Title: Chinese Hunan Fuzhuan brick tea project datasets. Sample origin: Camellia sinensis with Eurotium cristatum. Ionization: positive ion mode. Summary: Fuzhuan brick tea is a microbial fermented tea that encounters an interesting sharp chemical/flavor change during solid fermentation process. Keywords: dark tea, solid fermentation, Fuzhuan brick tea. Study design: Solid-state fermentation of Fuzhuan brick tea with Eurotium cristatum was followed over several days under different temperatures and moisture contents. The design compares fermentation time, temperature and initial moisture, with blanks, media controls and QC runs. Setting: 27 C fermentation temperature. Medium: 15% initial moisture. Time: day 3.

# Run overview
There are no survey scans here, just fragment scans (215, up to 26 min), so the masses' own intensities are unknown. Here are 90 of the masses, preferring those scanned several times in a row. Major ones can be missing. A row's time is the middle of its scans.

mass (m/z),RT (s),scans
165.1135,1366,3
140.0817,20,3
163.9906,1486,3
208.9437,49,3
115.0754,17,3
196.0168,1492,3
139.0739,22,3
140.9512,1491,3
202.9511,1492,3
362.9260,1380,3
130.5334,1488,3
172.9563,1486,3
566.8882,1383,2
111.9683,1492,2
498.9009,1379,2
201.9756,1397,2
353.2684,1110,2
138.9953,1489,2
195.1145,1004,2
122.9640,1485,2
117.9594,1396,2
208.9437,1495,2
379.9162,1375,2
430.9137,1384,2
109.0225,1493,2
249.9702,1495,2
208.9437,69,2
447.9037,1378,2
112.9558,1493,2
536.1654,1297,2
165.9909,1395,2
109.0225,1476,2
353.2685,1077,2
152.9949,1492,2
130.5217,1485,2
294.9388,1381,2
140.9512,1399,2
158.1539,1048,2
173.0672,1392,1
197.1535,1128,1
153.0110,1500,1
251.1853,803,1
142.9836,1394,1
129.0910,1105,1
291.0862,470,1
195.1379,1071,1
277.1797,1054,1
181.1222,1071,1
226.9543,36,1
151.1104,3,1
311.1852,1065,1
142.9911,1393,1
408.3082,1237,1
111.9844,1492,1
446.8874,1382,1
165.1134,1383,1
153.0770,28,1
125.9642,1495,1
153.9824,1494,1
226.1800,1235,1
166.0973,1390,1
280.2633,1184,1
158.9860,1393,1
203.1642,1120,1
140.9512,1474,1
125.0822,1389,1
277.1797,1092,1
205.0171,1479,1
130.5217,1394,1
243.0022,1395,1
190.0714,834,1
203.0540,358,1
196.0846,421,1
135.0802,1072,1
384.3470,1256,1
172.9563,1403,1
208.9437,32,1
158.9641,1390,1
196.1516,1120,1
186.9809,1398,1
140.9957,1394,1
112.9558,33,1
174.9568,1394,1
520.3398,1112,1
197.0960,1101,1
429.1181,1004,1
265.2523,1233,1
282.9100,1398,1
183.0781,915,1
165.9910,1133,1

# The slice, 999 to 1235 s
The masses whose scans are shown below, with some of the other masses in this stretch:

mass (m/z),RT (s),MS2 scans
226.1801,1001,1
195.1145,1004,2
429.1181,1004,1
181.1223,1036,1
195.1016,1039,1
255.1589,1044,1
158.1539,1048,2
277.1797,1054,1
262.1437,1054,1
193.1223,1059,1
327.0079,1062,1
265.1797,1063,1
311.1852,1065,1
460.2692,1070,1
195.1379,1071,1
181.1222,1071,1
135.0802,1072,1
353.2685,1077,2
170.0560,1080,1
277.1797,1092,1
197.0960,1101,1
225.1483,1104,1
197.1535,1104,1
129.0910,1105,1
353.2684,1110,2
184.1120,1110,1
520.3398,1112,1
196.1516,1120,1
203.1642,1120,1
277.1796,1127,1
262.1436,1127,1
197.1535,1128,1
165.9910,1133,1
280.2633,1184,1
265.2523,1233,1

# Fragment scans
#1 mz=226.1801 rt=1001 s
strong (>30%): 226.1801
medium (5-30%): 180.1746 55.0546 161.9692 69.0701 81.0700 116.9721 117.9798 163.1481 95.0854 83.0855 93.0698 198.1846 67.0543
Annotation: Ion formula C13H24NO2+; adduct and structure open. Estimated probability 1.00.
Assigned peaks:
226.1801: precursor
198.1846: C12H24NO+ loss of CO
180.1746: C12H22N+ loss of CH2O2
163.1481: C12H19+ loss of CH5NO2
95.0854: C7H11+ loss of C6H13NO2
93.0698: C7H9+ loss of C6H15NO2
83.0855: C6H11+ loss of C7H13NO2
81.0700: C6H9+ loss of C7H15NO2
69.0701: C5H9+ loss of C8H15NO2
67.0543: C5H7+ loss of C8H17NO2
55.0546: C4H7+ loss of C9H17NO2

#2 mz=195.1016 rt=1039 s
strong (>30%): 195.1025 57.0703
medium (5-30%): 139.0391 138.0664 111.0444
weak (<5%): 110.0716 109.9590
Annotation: C11H15O3+; most likely C11H14O3 as [M+H]+. No structure assigned. Estimated probability 0.97.
Assigned peaks:
195.1025: precursor
139.0391: C7H7O3+ loss of C4H8
111.0444: C6H7O2+ loss of C5H8O
57.0703: C4H9+ loss of C7H6O3

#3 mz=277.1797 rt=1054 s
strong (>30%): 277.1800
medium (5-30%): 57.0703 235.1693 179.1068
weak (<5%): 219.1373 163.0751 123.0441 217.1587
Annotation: Ion formula C17H25O3+; adduct and structure open. Estimated probability 0.99.
Assigned peaks:
277.1800: precursor
235.1693: C15H23O2+ loss of C2H2O
219.1373: C14H19O2+ loss of C3H6O
217.1587: C15H21O+ loss of C2H4O2
179.1068: C11H15O2+ loss of C6H10O
163.0751: C10H11O2+ loss of C7H14O
123.0441: C7H7O2+ loss of C10H18O
57.0703: C4H9+

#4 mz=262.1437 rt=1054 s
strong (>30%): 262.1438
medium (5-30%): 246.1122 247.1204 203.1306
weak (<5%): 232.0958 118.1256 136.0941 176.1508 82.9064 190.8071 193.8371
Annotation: C15H20NO3+; most likely C15H19NO3 as [M+H]+. No structure assigned. Estimated probability 0.92.
Assigned peaks:
262.1438: precursor
247.1204: C14H17NO3+•
246.1122: C14H16NO3+ loss of CH4
203.1306: C13H17NO+•

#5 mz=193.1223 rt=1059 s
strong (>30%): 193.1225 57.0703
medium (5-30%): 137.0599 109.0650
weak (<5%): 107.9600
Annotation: C12H17O2+; most likely C12H16O2 as [M+H]+. No structure assigned. Estimated probability 0.97.
Assigned peaks:
193.1225: precursor
137.0599: C8H9O2+ loss of C4H8
109.0650: C7H9O+ loss of C5H8O
57.0703: C4H9+ loss of C8H8O2
Candidates for C12H16O2 [M+H]+, with the chance of each:
3-tert-butyl-4-methoxybenzaldehyde, COc1ccc(C=O)cc1C(C)(C)C 0.10
5-tert-butyl-2-methoxybenzaldehyde, COc1ccc(C(C)(C)C)cc1C=O 0.05
other 0.85

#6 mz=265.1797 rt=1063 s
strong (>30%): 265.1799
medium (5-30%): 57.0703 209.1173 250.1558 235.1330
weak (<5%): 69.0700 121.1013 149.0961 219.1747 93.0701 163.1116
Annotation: Ion formula C16H25O3+; adduct and structure open. Estimated probability 0.99.
Assigned peaks:
265.1799: precursor
250.1558: C15H22O3+•
235.1330: C14H19O3+ loss of C2H6
219.1747: C15H23O+ loss of CH2O2
209.1173: C12H17O3+ loss of C4H8
149.0961: C10H13O+ loss of C6H12O2
121.1013: C9H13+ loss of C7H12O3
93.0701: C7H9+ loss of C9H16O3
69.0700: C5H9+ loss of C11H16O3
57.0703: C4H9+

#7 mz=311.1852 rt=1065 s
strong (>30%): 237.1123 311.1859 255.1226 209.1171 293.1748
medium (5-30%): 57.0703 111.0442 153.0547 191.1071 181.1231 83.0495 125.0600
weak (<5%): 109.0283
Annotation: Ion formula C17H27O5+; adduct and structure open. Estimated probability 0.99.
Assigned peaks:
311.1859: precursor
293.1748: C17H25O4+ loss of H2O
255.1226: C13H19O5+ loss of C4H8
237.1123: C13H17O4+ loss of C4H10O
209.1171: C12H17O3+ loss of C5H10O2
191.1071: C12H15O2+ loss of C5H12O3
181.1231: C11H17O2+ loss of C6H10O3
153.0547: C8H9O3+ loss of C9H18O2
125.0600: C7H9O2+ loss of C10H18O3
111.0442: C6H7O2+
83.0495: C5H7O+
57.0703: C4H9+

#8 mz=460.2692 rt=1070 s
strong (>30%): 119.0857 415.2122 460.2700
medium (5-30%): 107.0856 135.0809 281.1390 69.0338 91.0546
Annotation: Level 4: C26H38NO6+.
Assigned peaks:
460.2700: precursor
415.2122: C24H31O6+ loss of C2H7N
281.1390: C15H21O5+ loss of C11H17NO
135.0809: C9H11O+
119.0857: C9H11+
107.0856: C8H11+
91.0546: C7H7+
69.0338: C4H5O+

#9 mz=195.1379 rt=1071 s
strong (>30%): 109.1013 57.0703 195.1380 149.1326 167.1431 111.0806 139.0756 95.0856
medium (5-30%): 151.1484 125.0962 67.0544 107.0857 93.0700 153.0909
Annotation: Ion formula C12H19O2+; adduct and structure open. Estimated probability 1.00.
Assigned peaks:
195.1380: precursor
167.1431: C11H19O+ loss of CO
153.0909: C9H13O2+ loss of C3H6
151.1484: C11H19+ loss of CO2
149.1326: C11H17+ loss of CH2O2
139.0756: C8H11O2+ loss of C4H8
125.0962: C8H13O+ loss of C4H6O
111.0806: C7H11O+ loss of C5H8O
109.1013: C8H13+ loss of C4H6O2
107.0857: C8H11+ loss of C4H8O2
95.0856: C7H11+ loss of C5H8O2
93.0700: C7H9+ loss of C5H10O2
67.0544: C5H7+ loss of C7H12O2
57.0703: C4H9+ loss of C8H10O2

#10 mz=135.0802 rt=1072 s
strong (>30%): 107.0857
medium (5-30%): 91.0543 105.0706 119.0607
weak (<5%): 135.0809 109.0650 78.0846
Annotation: Ion formula C9H11O+; adduct and structure open. Estimated probability 1.00.
Assigned peaks:
135.0809: precursor
109.0650: C7H9O+ loss of C2H2
107.0857: C8H11+ loss of CO
105.0706: C8H9+ loss of CH2O
91.0543: C7H7+ loss of C2H4O

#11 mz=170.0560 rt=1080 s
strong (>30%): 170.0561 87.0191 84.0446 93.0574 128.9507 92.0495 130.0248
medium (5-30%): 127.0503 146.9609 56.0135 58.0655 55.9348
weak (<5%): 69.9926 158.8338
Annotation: Ion formula probably C6H8N3O3+. Estimated probability 0.53.
Assigned peaks:
170.0561: precursor
130.0248: C3H4N3O3+ loss of C3H4
127.0503: C5H7N2O2+ loss of HNCO
87.0191: C2H3N2O2+ loss of C4H5NO
84.0446: C4H6NO+ loss of C2H2N2O2
69.9926: C2NO2+ loss of C4H8N2O
58.0655: C3H8N+ loss of C3N2O3
56.0135: C2H2NO+ loss of C4H6N2O2

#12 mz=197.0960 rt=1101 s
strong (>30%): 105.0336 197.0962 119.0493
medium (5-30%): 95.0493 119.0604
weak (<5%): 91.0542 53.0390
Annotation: C14H13O+; most likely C14H12O as [M+H]+. No structure assigned. Estimated probability 0.96.
Assigned peaks:
197.0962: precursor
119.0493: C8H7O+ loss of C6H6
105.0336: C7H5O+ loss of C7H8
95.0493: C6H7O+ loss of C8H6
91.0542: C7H7+ loss of C7H6O
Candidates for C14H12O [M+H]+, with the chance of each:
4-Methylbenzophenone, Cc1ccc(C(=O)c2ccccc2)cc1 0.49
(3-methylphenyl)-phenylmethanone, Cc1cccc(C(=O)c2ccccc2)c1 0.05
(6-methylidenecyclohexa-2,4-dien-1-ylidene)-phenylmethanol, C=c1ccccc1=C(O)c1ccccc1 0.03
other 0.43

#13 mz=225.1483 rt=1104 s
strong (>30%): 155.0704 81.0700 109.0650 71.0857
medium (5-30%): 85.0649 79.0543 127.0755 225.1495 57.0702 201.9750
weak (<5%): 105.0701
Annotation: Ion formula C13H21O3+; adduct and structure open. Estimated probability 0.99.
Assigned peaks:
225.1495: precursor
155.0704: C8H11O3+ loss of C5H10
127.0755: C7H11O2+ loss of C6H10O
109.0650: C7H9O+ loss of C6H12O2
85.0649: C5H9O+ loss of C8H12O2
81.0700: C6H9+ loss of C7H12O3
79.0543: C6H7+ loss of C7H14O3
71.0857: C5H11+ loss of C8H10O3
57.0702: C4H9+ loss of C9H12O3

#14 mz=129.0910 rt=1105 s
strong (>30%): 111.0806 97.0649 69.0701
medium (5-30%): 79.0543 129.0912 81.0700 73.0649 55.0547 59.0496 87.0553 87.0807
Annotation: C7H13O2+; most likely C7H12O2 as [M+H]+. No structure assigned. Estimated probability 0.87.
Assigned peaks:
129.0912: precursor
111.0806: C7H11O+ loss of H2O
97.0649: C6H9O+ loss of CH4O
87.0807: C5H11O+ loss of C2H2O
81.0700: C6H9+ loss of CH4O2
79.0543: C6H7+
73.0649: C4H9O+ loss of C3H4O
69.0701: C5H9+ loss of C2H4O2
59.0496: C3H7O+ loss of C4H6O
55.0547: C4H7+ loss of C3H6O2
Candidates for C7H12O2 [M+H]+, with the chance of each:
2-methoxycyclohexanone, COC1CCCCC1=O 0.04
4-methoxy-4-methylpent-1-en-3-one, C=CC(=O)C(C)(C)OC 0.03
2-methoxy-2,4-dimethylcyclobutan-1-one, COC1(C)CC(C)C1=O 0.03
other 0.90

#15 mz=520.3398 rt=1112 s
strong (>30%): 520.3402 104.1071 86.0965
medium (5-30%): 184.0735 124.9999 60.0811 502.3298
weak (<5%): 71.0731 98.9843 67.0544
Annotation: Fragments are those of a lysophosphatidylcholine. Mass fits LPC 18:2, C26H50NO7P, as [M+H]+.
Assigned peaks:
520.3402: precursor
502.3298: C26H49NO6P+ loss of H2O
184.0735: C5H15NO4P+
124.9999: C2H6O4P+
104.1071: C5H14NO+
98.9843: H4O4P+
86.0965: C5H12N+
67.0544: C5H7+
60.0811: C3H10N+

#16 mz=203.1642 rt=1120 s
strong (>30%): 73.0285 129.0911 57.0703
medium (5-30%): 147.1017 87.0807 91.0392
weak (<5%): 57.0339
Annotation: C11H23O3+; most likely C11H22O3 as [M+H]+. No structure assigned. Estimated probability 0.96.
Assigned peaks:
147.1017: C7H15O3+ loss of C4H8
129.0911: C7H13O2+ loss of C4H10O
91.0392: C3H7O3+ loss of C8H16
87.0807: C5H11O+ loss of C6H12O2
73.0285: C3H5O2+ loss of C8H18O
57.0703: C4H9+ loss of C7H14O3
Candidates for C11H22O3 [M+H]+, with the chance of each:
butyl 3-butoxypropanoate, CCCCOCCC(=O)OCCCC 0.07
2,3-dibutoxypropanal, CCCCOCC(C=O)OCCCC 0.04
1,1-dibutoxypropan-2-one, CCCCOC(OCCCC)C(C)=O 0.04
1,3-dibutoxypropan-2-one, CCCCOCC(=O)COCCCC (in silico) 0.04
other 0.81

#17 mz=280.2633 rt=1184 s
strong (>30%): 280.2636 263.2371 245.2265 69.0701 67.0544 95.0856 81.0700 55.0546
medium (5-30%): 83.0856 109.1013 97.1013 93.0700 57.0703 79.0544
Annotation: Ion formula C18H34NO+; adduct and structure open. Estimated probability 1.00. Likely class: Fatty Acyls.
Assigned peaks:
280.2636: precursor
263.2371: C18H31O+ loss of NH3
245.2265: C18H29+ loss of H2O + NH3
109.1013: C8H13+ loss of C10H21NO
97.1013: C7H13+ loss of C11H21NO
95.0856: C7H11+ loss of C11H23NO
93.0700: C7H9+ loss of C11H25NO
83.0856: C6H11+ loss of C12H23NO
81.0700: C6H9+ loss of C12H25NO
79.0544: C6H7+
69.0701: C5H9+
67.0544: C5H7+
57.0703: C4H9+
55.0546: C4H7+

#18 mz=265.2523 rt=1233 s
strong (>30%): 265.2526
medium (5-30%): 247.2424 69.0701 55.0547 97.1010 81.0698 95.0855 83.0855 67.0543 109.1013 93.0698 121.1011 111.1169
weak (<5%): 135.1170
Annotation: Lipid FA 18:1 (C18H34O2, [M+H-H2O]+), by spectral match.
Assigned peaks:
265.2526: precursor
247.2424: C18H31+ loss of H2O
135.1170: C10H15+ loss of C8H18O
121.1011: C9H13+ loss of C9H20O
111.1169: C8H15+ loss of C10H18O
109.1013: C8H13+ loss of C10H20O
97.1010: C7H13+ loss of C11H20O
95.0855: C7H11+ loss of C11H22O
93.0698: C7H9+ loss of C11H24O
83.0855: C6H11+ loss of C12H22O
81.0698: C6H9+ loss of C12H24O
69.0701: C5H9+ loss of C13H24O
67.0543: C5H7+ loss of C13H26O
55.0547: C4H7+

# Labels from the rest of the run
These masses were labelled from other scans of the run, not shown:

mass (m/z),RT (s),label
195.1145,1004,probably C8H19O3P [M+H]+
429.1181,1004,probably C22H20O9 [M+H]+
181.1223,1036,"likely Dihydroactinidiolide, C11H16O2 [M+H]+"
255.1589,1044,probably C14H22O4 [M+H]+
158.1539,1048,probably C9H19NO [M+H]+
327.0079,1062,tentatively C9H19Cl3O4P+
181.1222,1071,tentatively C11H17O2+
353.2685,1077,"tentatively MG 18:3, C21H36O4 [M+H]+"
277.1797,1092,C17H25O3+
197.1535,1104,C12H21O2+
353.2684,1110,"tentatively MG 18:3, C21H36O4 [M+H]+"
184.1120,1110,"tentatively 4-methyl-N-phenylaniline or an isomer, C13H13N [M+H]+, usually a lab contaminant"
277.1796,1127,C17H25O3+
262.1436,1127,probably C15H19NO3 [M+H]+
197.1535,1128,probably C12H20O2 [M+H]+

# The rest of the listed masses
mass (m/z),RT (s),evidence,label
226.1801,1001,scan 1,C13H24NO2+
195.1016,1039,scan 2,probably C11H14O3 [M+H]+
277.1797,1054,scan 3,C17H25O3+
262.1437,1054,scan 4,probably C15H19NO3 [M+H]+
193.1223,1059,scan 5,probably C12H16O2 [M+H]+
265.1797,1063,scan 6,C16H25O3+
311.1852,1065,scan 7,C17H27O5+
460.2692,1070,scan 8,C26H38NO6+
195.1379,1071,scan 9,C12H19O2+
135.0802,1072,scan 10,C9H11O+
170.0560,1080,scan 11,tentatively C6H8N3O3+
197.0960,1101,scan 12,probably C14H12O [M+H]+
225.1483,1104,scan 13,C13H21O3+
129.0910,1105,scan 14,probably C7H12O2 [M+H]+
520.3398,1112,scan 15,"LPC 18:2, C26H50NO7P [M+H]+"
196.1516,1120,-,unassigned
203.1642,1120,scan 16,probably C11H22O3 [M+H]+
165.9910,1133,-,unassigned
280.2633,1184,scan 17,C18H34NO+
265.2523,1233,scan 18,"putatively FA 18:1, C18H34O2 [M+H-H2O]+"